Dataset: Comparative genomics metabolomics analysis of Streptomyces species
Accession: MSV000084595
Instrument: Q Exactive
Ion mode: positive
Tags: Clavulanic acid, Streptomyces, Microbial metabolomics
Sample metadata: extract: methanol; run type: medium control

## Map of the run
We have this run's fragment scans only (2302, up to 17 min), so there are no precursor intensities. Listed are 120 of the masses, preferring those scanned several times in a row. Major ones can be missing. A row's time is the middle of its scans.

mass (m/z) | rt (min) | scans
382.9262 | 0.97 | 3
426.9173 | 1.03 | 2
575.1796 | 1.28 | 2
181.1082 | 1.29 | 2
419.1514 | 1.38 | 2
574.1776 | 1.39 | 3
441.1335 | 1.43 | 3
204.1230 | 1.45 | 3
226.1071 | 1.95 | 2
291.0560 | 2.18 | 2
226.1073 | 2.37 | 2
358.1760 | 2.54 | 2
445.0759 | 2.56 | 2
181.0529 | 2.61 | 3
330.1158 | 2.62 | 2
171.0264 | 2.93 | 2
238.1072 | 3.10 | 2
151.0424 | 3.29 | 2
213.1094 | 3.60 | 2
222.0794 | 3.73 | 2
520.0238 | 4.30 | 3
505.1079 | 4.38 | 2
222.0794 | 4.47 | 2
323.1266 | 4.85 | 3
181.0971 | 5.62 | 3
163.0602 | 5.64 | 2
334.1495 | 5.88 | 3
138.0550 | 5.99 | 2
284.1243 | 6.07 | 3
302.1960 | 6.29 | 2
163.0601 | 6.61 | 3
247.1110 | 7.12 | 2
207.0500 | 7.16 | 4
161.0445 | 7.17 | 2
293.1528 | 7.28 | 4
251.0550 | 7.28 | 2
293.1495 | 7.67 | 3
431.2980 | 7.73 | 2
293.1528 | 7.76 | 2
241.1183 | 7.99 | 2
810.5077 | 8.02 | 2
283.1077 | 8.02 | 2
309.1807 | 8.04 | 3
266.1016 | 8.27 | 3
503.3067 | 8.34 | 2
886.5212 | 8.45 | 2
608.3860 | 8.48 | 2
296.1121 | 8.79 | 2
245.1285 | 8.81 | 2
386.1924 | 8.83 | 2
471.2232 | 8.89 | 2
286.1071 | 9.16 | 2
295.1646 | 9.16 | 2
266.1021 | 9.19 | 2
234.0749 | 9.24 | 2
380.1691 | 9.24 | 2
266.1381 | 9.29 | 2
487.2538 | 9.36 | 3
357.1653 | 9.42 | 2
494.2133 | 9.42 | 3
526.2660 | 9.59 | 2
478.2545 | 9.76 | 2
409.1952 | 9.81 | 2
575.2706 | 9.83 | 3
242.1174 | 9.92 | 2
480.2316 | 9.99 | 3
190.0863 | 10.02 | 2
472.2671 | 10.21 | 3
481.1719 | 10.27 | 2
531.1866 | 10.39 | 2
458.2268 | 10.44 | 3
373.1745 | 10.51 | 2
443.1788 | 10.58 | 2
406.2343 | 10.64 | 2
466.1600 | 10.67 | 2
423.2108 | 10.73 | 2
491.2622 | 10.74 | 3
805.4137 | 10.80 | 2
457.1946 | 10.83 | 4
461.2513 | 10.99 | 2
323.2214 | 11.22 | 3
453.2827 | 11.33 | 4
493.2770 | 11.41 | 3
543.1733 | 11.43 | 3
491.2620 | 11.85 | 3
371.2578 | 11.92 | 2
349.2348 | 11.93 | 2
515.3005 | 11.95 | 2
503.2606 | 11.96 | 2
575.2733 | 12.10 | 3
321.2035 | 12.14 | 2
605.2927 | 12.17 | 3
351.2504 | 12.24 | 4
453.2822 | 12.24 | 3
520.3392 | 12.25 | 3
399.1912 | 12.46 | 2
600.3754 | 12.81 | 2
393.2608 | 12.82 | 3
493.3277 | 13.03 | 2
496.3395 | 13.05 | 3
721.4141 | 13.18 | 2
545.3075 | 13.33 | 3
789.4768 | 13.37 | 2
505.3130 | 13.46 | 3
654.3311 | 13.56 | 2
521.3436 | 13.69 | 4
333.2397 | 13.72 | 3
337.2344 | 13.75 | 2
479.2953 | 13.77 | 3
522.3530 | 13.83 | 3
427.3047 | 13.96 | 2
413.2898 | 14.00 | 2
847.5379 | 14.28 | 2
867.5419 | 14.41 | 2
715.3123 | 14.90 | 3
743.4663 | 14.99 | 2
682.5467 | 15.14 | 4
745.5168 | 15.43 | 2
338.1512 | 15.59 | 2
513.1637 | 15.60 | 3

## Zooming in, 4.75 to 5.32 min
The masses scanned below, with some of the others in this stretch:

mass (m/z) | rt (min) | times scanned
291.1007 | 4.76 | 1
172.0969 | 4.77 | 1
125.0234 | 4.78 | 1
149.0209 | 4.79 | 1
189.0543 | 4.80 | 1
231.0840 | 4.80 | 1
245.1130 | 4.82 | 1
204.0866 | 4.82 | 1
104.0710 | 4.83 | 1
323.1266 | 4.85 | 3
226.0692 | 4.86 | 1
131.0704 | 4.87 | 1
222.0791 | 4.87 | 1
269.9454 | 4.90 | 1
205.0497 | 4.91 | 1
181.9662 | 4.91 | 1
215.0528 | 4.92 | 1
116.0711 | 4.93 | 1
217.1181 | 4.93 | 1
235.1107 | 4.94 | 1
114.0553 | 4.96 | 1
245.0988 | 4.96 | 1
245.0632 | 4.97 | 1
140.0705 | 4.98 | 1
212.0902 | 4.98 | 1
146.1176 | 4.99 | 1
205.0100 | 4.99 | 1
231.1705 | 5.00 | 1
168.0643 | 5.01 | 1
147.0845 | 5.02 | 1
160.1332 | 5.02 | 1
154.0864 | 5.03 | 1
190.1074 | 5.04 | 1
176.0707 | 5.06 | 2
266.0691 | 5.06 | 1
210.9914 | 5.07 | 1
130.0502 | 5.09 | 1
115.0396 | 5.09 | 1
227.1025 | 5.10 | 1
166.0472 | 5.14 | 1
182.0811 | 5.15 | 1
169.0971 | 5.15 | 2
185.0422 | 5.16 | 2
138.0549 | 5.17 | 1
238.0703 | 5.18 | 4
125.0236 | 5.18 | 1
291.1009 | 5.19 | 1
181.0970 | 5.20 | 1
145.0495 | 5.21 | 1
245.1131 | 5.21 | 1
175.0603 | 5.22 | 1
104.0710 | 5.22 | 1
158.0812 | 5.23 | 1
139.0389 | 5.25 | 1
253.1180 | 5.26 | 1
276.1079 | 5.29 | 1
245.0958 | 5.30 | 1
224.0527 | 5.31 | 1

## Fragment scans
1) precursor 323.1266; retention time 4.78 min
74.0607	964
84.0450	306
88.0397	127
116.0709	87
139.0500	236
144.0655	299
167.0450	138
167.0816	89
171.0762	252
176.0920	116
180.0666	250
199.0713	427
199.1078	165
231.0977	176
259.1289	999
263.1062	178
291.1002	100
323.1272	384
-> Mass differences fit C2H4O2 to 263.1062. Low-mass fragments fit 171.0762 C7H11N2O3+, 167.0816 C8H11N2O2+, 144.0655 C6H10NO3+, 139.0500 C6H7N2O2+, 116.0709 C5H10NO2+, 88.0397 C3H6NO2+, 84.0450 C4H6NO+. Commonly read as 84.0450 (glutamate or glutamine fragment), though other structures fit. Formula: undetermined. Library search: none.

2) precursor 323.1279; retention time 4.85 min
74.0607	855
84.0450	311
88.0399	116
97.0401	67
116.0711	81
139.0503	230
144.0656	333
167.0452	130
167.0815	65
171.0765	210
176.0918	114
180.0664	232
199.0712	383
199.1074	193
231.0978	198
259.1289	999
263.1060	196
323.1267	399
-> Low-mass fragments fit 171.0765 C7H11N2O3+, 167.0815 C8H11N2O2+, 144.0656 C6H10NO3+, 139.0503 C6H7N2O2+, 116.0711 C5H10NO2+, 97.0401 C4H5N2O+, 88.0399 C3H6NO2+, 84.0450 C4H6NO+. Commonly read as 84.0450 (glutamate or glutamine fragment), though other structures fit. Formula: undetermined. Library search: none.

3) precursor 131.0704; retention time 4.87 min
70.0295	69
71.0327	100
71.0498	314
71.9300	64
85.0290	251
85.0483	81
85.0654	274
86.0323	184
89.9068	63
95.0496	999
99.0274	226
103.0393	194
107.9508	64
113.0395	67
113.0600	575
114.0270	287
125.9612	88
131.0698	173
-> The ion is C6H11O3+.
Assigned peaks:
- 71.0498 = C4H7O+ (C2H4O2 lost)
- 85.0290 = C4H5O2+ (C2H6O lost)
- 85.0654 = C5H9O+ (CH2O2 lost)
- 95.0496 = C6H7O+ (2 H2O lost)
- 103.0393 = C4H7O3+ (C2H4 lost)
- 113.0600 = C6H9O2+ (H2O lost)
- 131.0698 = C6H11O3+ precursor

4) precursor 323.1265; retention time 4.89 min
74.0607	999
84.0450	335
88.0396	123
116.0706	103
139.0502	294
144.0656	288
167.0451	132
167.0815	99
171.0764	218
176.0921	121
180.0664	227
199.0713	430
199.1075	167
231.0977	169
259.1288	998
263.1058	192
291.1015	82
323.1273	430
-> Mass differences fit C2H4O2 to 263.1058. Low-mass fragments fit 171.0764 C7H11N2O3+, 167.0815 C8H11N2O2+, 144.0656 C6H10NO3+, 139.0502 C6H7N2O2+, 116.0706 C5H10NO2+, 88.0396 C3H6NO2+, 84.0450 C4H6NO+. Commonly read as 84.0450 (glutamate or glutamine fragment), though other structures fit. Formula: undetermined. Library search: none.

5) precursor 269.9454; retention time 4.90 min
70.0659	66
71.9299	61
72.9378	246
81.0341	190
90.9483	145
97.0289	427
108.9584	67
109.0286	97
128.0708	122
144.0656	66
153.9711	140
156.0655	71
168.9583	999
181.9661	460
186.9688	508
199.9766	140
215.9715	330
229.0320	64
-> Formula: undetermined. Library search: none.

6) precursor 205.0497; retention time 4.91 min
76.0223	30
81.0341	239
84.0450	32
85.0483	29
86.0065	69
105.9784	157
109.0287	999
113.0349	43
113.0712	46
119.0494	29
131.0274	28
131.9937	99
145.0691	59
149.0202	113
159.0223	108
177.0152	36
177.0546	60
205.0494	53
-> Ion C11H9O4+, likely [M+H]+ of C11H8O4; structure open.
Structure candidates for C11H8O4 [M+H]+, most likely first:
- 5-[(5-formylfuran-2-yl)methyl]furan-2-carbaldehyde, O=Cc1ccc(Cc2ccc(C=O)o2)o1 (0.14)
- 3-[(2-formylfuran-3-yl)methyl]furan-2-carbaldehyde, O=Cc1occc1Cc1ccoc1C=O (0.05)
- something else (0.81)
Assigned peaks:
- 81.0341 = C5H5O+
- 109.0287 = C6H5O2+ (C5H4O2 lost)
- 177.0546 = C10H9O3+ (CO lost)
- 205.0494 = C11H9O4+ precursor

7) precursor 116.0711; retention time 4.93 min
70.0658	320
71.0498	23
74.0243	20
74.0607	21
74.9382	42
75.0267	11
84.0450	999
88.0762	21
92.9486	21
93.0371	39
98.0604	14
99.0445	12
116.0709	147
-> Ion C5H10NO2+, likely [M+H]+ of C5H9NO2; structure open.
Assigned peaks:
- 70.0658 = C4H8N+ (CH2O2 lost)
- 84.0450 = C4H6NO+ (CH4O lost)
- 116.0709 = C5H10NO2+ precursor

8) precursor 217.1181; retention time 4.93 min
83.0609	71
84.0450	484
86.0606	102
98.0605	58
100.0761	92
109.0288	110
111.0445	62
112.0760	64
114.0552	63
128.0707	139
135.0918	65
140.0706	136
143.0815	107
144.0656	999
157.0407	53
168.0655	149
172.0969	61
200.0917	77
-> Ion C9H17N2O4+, likely [M+H]+ of C9H16N2O4; structure open. Likely class: Carboxylic acids and derivatives.
Structure candidates for C9H16N2O4 [M+H]+, most likely first:
- CCC(=O)NC(CCC(N)=O)C(=O)OC (in silico) (0.08)
- butyrylglutamine, CCCC(=O)NC(CCC(N)=O)C(=O)O (0.06)
- something else (0.86)
Assigned peaks:
- 83.0609 = C4H7N2+
- 84.0450 = C4H6NO+
- 86.0606 = C4H8NO+
- 98.0605 = C5H8NO+
- 100.0761 = C5H10NO+
- 109.0288 = C6H5O2+
- 111.0445 = C6H7O2+
- 112.0760 = C6H10NO+
- 114.0552 = C5H8NO2+
- 128.0707 = C6H10NO2+ (C3H7NO2 lost)
- 135.0918 = C8H11N2+
- 140.0706 = C7H10NO2+ (C2H7NO2 lost)
- 143.0815 = C6H11N2O2+ (C3H6O2 lost)
- 144.0656 = C6H10NO3+ (C3H7NO lost)
- 168.0655 = C8H10NO3+
- 172.0969 = C8H14NO3+ (CH3NO lost)
- 200.0917 = C9H14NO4+ (NH3 lost)

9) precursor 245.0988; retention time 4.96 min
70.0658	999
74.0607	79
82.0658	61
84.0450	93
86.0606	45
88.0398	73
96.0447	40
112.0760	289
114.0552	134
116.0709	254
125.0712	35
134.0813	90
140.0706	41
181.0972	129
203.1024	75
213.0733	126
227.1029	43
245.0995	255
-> Mass differences fit CH4O to 213.0733. Formula: undetermined. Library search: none.

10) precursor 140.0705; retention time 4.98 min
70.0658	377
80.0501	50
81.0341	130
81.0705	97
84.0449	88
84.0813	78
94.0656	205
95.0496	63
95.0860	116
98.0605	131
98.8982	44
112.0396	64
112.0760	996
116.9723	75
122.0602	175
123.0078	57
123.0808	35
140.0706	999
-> The ion is C7H10NO2+.
Assigned peaks:
- 70.0658 = C4H8N+ (C3H2O2 lost)
- 80.0501 = C5H6N+ (C2H4O2 lost)
- 81.0341 = C5H5O+ (C2H5NO lost)
- 81.0705 = C6H9+ (CHNO2 lost)
- 84.0449 = C4H6NO+ (C3H4O lost)
- 84.0813 = C5H10N+ (C2O2 lost)
- 94.0656 = C6H8N+ (CH2O2 lost)
- 95.0496 = C6H7O+ (CH3NO lost)
- 98.0605 = C5H8NO+ (C2H2O lost)
- 112.0396 = C5H6NO2+ (C2H4 lost)
- 112.0760 = C6H10NO+ (CO lost)
- 122.0602 = C7H8NO+ (H2O lost)
- 140.0706 = C7H10NO2+ precursor

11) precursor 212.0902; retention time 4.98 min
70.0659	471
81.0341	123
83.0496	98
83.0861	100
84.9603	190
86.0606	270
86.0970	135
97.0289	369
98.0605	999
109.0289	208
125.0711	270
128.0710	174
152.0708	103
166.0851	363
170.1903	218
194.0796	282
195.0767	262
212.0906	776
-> Mass differences fit H2O to 194.0796, CH2O2 to 166.0851. Low-mass fragments fit 152.0708 C8H10NO2+, 128.0710 C6H10NO2+, 109.0289 C6H5O2+, 98.0605 C5H8NO+, 86.0970 C5H12N+, 86.0606 C4H8NO+, 83.0861 C6H11+, 83.0496 C5H7O+. Formula: undetermined. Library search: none.

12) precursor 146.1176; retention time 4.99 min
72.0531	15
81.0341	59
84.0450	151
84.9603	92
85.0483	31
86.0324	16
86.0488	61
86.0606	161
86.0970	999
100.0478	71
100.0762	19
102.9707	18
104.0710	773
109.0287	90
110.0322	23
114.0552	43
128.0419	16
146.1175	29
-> The ion is C7H16NO2+.
Assigned peaks:
- 84.0450 = C4H6NO+
- 86.0606 = C4H8NO+ (C3H8O lost)
- 86.0970 = C5H12N+ (C2H4O2 lost)
- 104.0710 = C4H10NO2+ (C3H6 lost)
- 146.1175 = C7H16NO2+ precursor

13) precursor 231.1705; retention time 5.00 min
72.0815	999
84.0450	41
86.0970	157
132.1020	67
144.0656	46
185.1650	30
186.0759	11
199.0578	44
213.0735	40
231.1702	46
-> Ion C11H23N2O3+, likely [M+H]+ of C11H22N2O3; structure open.
Structure candidates for C11H22N2O3 [M+H]+, most likely first:
- Valylleucine, CC(C)CC(NC(=O)C(N)C(C)C)C(=O)O (0.08)
- ValylIsoleucine, CCC(C)C(NC(=O)C(N)C(C)C)C(=O)O (0.05)
- something else (0.87)
Assigned peaks:
- 72.0815 = C4H10N+
- 84.0450 = C4H6NO+
- 86.0970 = C5H12N+
- 132.1020 = C6H14NO2+ (C5H9NO lost)
- 144.0656 = C6H10NO3+ (C5H13N lost)
- 231.1702 = C11H23N2O3+ precursor

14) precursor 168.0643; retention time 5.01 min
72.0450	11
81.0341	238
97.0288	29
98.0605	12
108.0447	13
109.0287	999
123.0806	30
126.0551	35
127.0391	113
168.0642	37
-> Low-mass fragments fit 127.0391 C6H7O3+, 109.0287 C6H5O2+, 81.0341 C5H5O+. Formula: undetermined. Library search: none.

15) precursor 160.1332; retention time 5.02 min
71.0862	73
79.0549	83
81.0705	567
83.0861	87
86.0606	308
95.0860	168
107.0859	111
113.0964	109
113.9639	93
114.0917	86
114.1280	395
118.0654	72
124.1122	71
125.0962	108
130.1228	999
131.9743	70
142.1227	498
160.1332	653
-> The ion is C8H18NO2+.
Assigned peaks:
- 71.0862 = C5H11+ (C3H7NO2 lost)
- 79.0549 = C6H7+
- 81.0705 = C6H9+
- 83.0861 = C6H11+ (C2H7NO2 lost)
- 86.0606 = C4H8NO+ (C4H10O lost)
- 95.0860 = C7H11+
- 107.0859 = C8H11+ (2 H2O + NH3 lost)
- 113.0964 = C7H13O+ (CH5NO lost)
- 114.0917 = C6H12NO+ (C2H6O lost)
- 114.1280 = C7H16N+ (CH2O2 lost)
- 124.1122 = C8H14N+ (2 H2O lost)
- 125.0962 = C8H13O+ (H2O + NH3 lost)
- 130.1228 = C7H16NO+ (CH2O lost)
- 142.1227 = C8H16NO+ (H2O lost)
- 160.1332 = C8H18NO2+ precursor

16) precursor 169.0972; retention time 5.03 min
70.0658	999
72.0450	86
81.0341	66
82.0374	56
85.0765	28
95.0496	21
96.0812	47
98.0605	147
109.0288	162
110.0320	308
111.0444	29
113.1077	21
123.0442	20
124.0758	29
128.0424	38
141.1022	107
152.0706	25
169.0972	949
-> Tentatively Cyclo(-Ala-Pro), CC1N=C(O)C2CCCN2C1=O (C8H12N2O2, [M+H]+).
Structure candidates for C8H12N2O2 [M+H]+, most likely first:
- Cyclo(-Ala-Pro), CC1N=C(O)C2CCCN2C1=O (0.57)
- something else (0.43)
Assigned peaks:
- 70.0658 = C4H8N+ (C4H5NO2 lost)
- 72.0450 = C3H6NO+ (C5H7NO lost)
- 81.0341 = C5H5O+ (C3H8N2O lost)
- 96.0812 = C6H10N+ (C2H3NO2 lost)
- 98.0605 = C5H8NO+ (C3H5NO lost)
- 109.0288 = C6H5O2+ (C2H8N2 lost)
- 141.1022 = C7H13N2O+ (CO lost)
- 169.0972 = C8H13N2O2+ precursor

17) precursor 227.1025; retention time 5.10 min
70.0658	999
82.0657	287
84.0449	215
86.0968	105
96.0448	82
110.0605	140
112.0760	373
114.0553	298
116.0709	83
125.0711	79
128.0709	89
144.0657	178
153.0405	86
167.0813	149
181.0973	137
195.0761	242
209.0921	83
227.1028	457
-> The ion is C10H15N2O4+.
Assigned peaks:
- 70.0658 = C4H8N+
- 82.0657 = C5H8N+
- 84.0449 = C4H6NO+
- 86.0968 = C5H12N+
- 96.0448 = C5H6NO+
- 110.0605 = C6H8NO+
- 112.0760 = C6H10NO+
- 114.0553 = C5H8NO2+
- 116.0709 = C5H10NO2+
- 125.0711 = C6H9N2O+
- 128.0709 = C6H10NO2+ (C4H5NO2 lost)
- 144.0657 = C6H10NO3+ (C4H5NO lost)
- 167.0813 = C8H11N2O2+ (C2H4O2 lost)
- 181.0973 = C9H13N2O2+ (CH2O2 lost)
- 195.0761 = C9H11N2O3+ (CH4O lost)
- 209.0921 = C10H13N2O3+ (H2O lost)
- 227.1028 = C10H15N2O4+ precursor

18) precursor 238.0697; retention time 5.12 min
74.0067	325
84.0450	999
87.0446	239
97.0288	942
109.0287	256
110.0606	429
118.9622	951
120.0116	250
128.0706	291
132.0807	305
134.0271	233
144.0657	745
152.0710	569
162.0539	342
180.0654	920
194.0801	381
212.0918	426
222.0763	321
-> Mass differences fit CO2 to 194.0801. Low-mass fragments fit 152.0710 C8H10NO2+, 144.0657 C6H10NO3+, 132.0807 C9H10N+, 128.0706 C6H10NO2+, 110.0606 C6H8NO+, 109.0287 C6H5O2+, 97.0288 C5H5O2+, 87.0446 C4H7O2+, 84.0450 C4H6NO+. Commonly read as 84.0450 (glutamate or glutamine fragment), though other structures fit. Formula: undetermined. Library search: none.

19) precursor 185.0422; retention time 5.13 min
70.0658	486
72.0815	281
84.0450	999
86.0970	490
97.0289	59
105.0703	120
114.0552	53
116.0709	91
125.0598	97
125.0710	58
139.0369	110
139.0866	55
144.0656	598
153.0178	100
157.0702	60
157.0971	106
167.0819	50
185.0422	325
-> Mass differences fit CH2O2 to 139.0369. Formula: undetermined. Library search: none.

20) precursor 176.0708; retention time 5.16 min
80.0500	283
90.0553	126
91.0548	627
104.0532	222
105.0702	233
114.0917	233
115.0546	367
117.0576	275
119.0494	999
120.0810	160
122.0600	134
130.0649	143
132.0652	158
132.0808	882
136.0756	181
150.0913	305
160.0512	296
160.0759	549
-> The ion is C10H10NO2+.
Assigned peaks:
- 80.0500 = C5H6N+ (C5H4O2 lost)
- 91.0548 = C7H7+ (C3H3NO2 lost)
- 105.0702 = C8H9+ (C2HNO2 lost)
- 115.0546 = C9H7+ (CH3NO2 lost)
- 117.0576 = C8H7N+•
- 119.0494 = C8H7O+ (C2H3NO lost)
- 120.0810 = C8H10N+ (C2O2 lost)
- 122.0600 = C7H8NO+ (C3H2O lost)
- 130.0649 = C9H8N+ (CH2O2 lost)
- 132.0808 = C9H10N+ (CO2 lost)
- 160.0512 = C10H8O2+•

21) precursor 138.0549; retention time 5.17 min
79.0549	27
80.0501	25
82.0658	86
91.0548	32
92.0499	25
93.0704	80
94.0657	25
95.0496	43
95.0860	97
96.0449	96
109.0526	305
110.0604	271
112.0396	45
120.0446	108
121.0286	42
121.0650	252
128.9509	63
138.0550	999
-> The ion is C7H8NO2+.
Assigned peaks:
- 79.0549 = C6H7+ (CHNO2 lost)
- 80.0501 = C5H6N+ (C2H2O2 lost)
- 82.0658 = C5H8N+ (C2O2 lost)
- 92.0499 = C6H6N+ (CH2O2 lost)
- 94.0657 = C6H8N+ (CO2 lost)
- 95.0496 = C6H7O+ (HNCO lost)
- 96.0449 = C5H6NO+ (C2H2O lost)
- 109.0526 = C6H7NO+•
- 110.0604 = C6H8NO+ (CO lost)
- 112.0396 = C5H6NO2+ (C2H2 lost)
- 120.0446 = C7H6NO+ (H2O lost)
- 121.0286 = C7H5O2+ (NH3 lost)
- 138.0550 = C7H8NO2+ precursor

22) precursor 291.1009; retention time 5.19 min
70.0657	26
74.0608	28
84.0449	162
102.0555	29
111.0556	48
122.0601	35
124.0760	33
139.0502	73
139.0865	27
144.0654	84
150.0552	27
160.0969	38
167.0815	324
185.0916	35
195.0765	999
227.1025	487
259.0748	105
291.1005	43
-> Ion C11H19N2O5S+; neutral C11H18N2O5S, RDBE 4; structure open.
Assigned peaks:
- 84.0449 = C4H6NO+
- 111.0556 = C5H7N2O+
- 139.0502 = C6H7N2O2+
- 144.0654 = C6H10NO3+
- 167.0815 = C8H11N2O2+
- 195.0765 = C9H11N2O3+
- 227.1025 = C10H15N2O4+ (CH4OS lost)
- 259.0748 = C10H15N2O4S+ (CH4O lost)
- 291.1005 = C11H19N2O5S+ precursor

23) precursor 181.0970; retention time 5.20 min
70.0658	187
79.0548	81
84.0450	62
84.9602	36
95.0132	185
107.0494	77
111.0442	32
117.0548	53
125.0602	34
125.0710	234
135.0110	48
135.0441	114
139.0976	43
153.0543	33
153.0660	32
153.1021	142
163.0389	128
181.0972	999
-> The ion is C9H13N2O2+.
Assigned peaks:
- 70.0658 = C4H8N+
- 79.0548 = C6H7+
- 84.0450 = C4H6NO+ (C5H7NO lost)
- 95.0132 = C5H3O2+ (C4H10N2 lost)
- 107.0494 = C7H7O+ (C2H6N2O lost)
- 111.0442 = C6H7O2+ (C3H6N2 lost)
- 125.0602 = C7H9O2+ (C2H4N2 lost)
- 125.0710 = C6H9N2O+ (C3H4O lost)
- 135.0441 = C8H7O2+ (CH6N2 lost)
- 153.0660 = C7H9N2O2+ (C2H4 lost)
- 153.1021 = C8H13N2O+ (CO lost)
- 181.0972 = C9H13N2O2+ precursor

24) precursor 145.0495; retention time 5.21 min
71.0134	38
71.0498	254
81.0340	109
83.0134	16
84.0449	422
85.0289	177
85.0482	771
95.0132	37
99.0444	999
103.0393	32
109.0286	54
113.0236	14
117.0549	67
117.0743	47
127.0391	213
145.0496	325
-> The ion is C6H9O4+.
Assigned peaks:
- 71.0498 = C4H7O+ (C2H2O3 lost)
- 81.0340 = C5H5O+ (CH2O2 + H2O lost)
- 85.0289 = C4H5O2+ (C2H4O2 lost)
- 99.0444 = C5H7O2+ (CH2O2 lost)
- 109.0286 = C6H5O2+ (2 H2O lost)
- 117.0549 = C5H9O3+ (CO lost)
- 127.0391 = C6H7O3+ (H2O lost)
- 145.0496 = C6H9O4+ precursor

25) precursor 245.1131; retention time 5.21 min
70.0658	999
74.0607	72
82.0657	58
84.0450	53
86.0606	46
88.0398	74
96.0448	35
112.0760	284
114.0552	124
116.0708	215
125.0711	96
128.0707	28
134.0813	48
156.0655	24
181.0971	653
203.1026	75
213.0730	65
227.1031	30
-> Ion C10H17N2O5+, likely [M+H]+ of C10H16N2O5; structure open.
Structure candidates for C10H16N2O5 [M+H]+, most likely first:
- CC(=O)N1CCCC1C(=O)NC(CO)C(=O)O (in silico) (0.09)
- Prolylglutamic acid, O=C(O)CCC(NC(=O)C1CCCN1)C(=O)O (0.03)
- something else (0.88)
Assigned peaks:
- 70.0658 = C4H8N+
- 74.0607 = C3H8NO+
- 82.0657 = C5H8N+
- 84.0450 = C4H6NO+
- 86.0606 = C4H8NO+
- 88.0398 = C3H6NO2+
- 112.0760 = C6H10NO+
- 114.0552 = C5H8NO2+
- 116.0708 = C5H10NO2+
- 125.0711 = C6H9N2O+
- 134.0813 = C5H12NO3+
- 181.0971 = C9H13N2O2+ (CH2O2 + H2O lost)
- 203.1026 = C8H15N2O4+ (C2H2O lost)

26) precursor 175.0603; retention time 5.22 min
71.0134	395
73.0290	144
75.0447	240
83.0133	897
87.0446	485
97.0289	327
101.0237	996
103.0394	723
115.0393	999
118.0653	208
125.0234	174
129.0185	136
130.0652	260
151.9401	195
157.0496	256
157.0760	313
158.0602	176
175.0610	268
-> The ion is C7H11O5+.
Assigned peaks:
- 71.0134 = C3H3O2+
- 73.0290 = C3H5O2+
- 75.0447 = C3H7O2+
- 83.0133 = C4H3O2+ (C3H8O3 lost)
- 87.0446 = C4H7O2+ (C3H4O3 lost)
- 97.0289 = C5H5O2+ (C2H6O3 lost)
- 101.0237 = C4H5O3+ (C3H6O2 lost)
- 103.0394 = C4H7O3+ (C3H4O2 lost)
- 115.0393 = C5H7O3+ (C2H4O2 lost)
- 125.0234 = C6H5O3+
- 129.0185 = C5H5O4+ (C2H6O lost)
- 157.0496 = C7H9O4+ (H2O lost)
- 175.0610 = C7H11O5+ precursor

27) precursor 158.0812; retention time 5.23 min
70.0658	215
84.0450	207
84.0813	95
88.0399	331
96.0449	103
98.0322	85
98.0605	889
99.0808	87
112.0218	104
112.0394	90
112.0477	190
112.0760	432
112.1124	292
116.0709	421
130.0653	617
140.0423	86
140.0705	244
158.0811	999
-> The ion is C7H12NO3+.
Assigned peaks:
- 70.0658 = C4H8N+ (C3H4O3 lost)
- 84.0450 = C4H6NO+ (C3H6O2 lost)
- 84.0813 = C5H10N+ (C2H2O3 lost)
- 88.0399 = C3H6NO2+ (C4H6O lost)
- 96.0449 = C5H6NO+ (C2H6O2 lost)
- 98.0605 = C5H8NO+ (C2H4O2 lost)
- 99.0808 = C6H11O+ (CHNO2 lost)
- 112.0394 = C5H6NO2+ (C2H6O lost)
- 112.0760 = C6H10NO+ (CH2O2 lost)
- 116.0709 = C5H10NO2+ (C2H2O lost)
- 140.0705 = C7H10NO2+ (H2O lost)
- 158.0811 = C7H12NO3+ precursor

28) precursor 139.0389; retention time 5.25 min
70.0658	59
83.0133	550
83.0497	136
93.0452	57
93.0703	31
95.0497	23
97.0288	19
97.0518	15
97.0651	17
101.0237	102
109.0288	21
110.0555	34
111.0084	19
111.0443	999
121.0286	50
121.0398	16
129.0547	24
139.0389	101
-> The ion is C7H7O3+.
Assigned peaks:
- 83.0133 = C4H3O2+ (C3H4O lost)
- 83.0497 = C5H7O+ (C2O2 lost)
- 101.0237 = C4H5O3+ (C3H2 lost)
- 111.0443 = C6H7O2+ (CO lost)
- 121.0286 = C7H5O2+ (H2O lost)
- 139.0389 = C7H7O3+ precursor

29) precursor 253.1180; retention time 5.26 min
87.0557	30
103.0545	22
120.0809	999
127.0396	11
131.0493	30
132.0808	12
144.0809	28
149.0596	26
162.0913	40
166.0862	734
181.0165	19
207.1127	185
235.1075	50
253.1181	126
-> C12H16N2O4, [M+H]+: Ser-phe or an isomer (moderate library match). C(c1ccccc1)C(NC(=O)C(N)CO)C(=O)O.
Assigned peaks:
- 87.0557 = C3H7N2O+
- 120.0809 = C8H10N+
- 131.0493 = C9H7O+
- 144.0809 = C10H10N+
- 149.0596 = C9H9O2+
- 162.0913 = C10H12NO+ (C2H5NO3 lost)
- 166.0862 = C9H12NO2+ (C3H5NO2 lost)
- 207.1127 = C11H15N2O2+ (CH2O2 lost)
- 235.1075 = C12H15N2O3+ (H2O lost)
- 253.1181 = C12H17N2O4+ precursor

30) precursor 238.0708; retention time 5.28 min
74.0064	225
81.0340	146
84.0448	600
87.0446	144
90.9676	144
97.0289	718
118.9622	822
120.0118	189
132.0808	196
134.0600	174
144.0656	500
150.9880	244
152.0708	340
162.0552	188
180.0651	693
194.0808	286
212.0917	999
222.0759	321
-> The ion is C11H12NO5+. This ion alone may not settle the call.
Assigned peaks:
- 81.0340 = C5H5O+
- 84.0448 = C4H6NO+
- 87.0446 = C4H7O2+
- 97.0289 = C5H5O2+
- 132.0808 = C9H10N+
- 134.0600 = C8H8NO+
- 152.0708 = C8H10NO2+ (C3H2O3 lost)
- 162.0552 = C9H8NO2+ (C2H4O3 lost)
- 180.0651 = C9H10NO3+ (C2H2O2 lost)
- 194.0808 = C10H12NO3+ (CO2 lost)

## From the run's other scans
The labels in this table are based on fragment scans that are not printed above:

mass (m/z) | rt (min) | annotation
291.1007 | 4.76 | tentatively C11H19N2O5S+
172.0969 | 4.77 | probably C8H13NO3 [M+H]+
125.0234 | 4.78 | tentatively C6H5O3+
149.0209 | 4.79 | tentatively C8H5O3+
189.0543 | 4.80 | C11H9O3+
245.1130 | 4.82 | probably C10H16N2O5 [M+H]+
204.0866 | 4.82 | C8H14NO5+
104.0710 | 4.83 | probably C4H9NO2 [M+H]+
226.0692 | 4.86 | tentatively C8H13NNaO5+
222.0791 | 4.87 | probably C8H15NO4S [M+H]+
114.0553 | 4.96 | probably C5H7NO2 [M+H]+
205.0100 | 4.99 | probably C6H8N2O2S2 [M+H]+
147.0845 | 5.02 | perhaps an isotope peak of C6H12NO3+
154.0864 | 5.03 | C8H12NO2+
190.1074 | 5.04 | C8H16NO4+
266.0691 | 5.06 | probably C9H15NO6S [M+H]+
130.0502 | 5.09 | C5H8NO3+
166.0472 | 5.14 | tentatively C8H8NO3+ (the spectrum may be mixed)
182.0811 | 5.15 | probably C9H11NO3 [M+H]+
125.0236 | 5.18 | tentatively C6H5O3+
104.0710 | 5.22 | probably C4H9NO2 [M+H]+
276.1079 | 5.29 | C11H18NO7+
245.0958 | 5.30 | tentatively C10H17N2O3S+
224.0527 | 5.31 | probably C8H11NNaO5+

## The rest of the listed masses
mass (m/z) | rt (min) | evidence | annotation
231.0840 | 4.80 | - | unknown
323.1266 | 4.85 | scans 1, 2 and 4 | unknown
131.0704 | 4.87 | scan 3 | C6H11O3+
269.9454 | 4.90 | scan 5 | unknown
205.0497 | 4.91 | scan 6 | probably C11H8O4 [M+H]+
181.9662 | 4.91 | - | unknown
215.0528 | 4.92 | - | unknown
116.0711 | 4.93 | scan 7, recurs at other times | probably C5H9NO2 [M+H]+ (perhaps background, or a peak's tail)
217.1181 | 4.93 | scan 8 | probably C9H16N2O4 [M+H]+
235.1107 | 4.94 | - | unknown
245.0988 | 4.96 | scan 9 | unknown
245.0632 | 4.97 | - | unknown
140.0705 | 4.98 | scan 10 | C7H10NO2+
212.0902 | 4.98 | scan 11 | unknown
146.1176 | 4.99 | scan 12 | C7H16NO2+
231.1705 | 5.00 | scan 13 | probably C11H22N2O3 [M+H]+
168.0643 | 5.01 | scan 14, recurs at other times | unknown (perhaps background, or a peak's tail)
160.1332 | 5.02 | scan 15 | C8H18NO2+
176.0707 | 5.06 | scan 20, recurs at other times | C10H10NO2+ (perhaps background, or a peak's tail)
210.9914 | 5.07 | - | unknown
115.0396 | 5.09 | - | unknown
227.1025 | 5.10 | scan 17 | C10H15N2O4+
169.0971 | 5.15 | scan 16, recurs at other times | tentatively Cyclo(-Ala-Pro), C8H12N2O2 [M+H]+ (perhaps background, or a peak's tail)
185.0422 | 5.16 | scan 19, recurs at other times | unknown (perhaps background, or a peak's tail)
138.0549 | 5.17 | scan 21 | C7H8NO2+
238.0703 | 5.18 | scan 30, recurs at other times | probably C11H12NO5+ (perhaps background, or a peak's tail)
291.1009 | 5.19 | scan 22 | C11H19N2O5S+
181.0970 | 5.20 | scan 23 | C9H13N2O2+
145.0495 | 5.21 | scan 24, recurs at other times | C6H9O4+ (perhaps background, or a peak's tail)
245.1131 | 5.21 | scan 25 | probably C10H16N2O5 [M+H]+
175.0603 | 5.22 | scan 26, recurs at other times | C7H11O5+ (perhaps background, or a peak's tail)
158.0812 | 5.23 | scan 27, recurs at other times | C7H12NO3+ (perhaps background, or a peak's tail)
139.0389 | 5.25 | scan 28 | C7H7O3+
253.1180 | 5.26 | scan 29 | tentatively Ser-phe or an isomer, C12H16N2O4 [M+H]+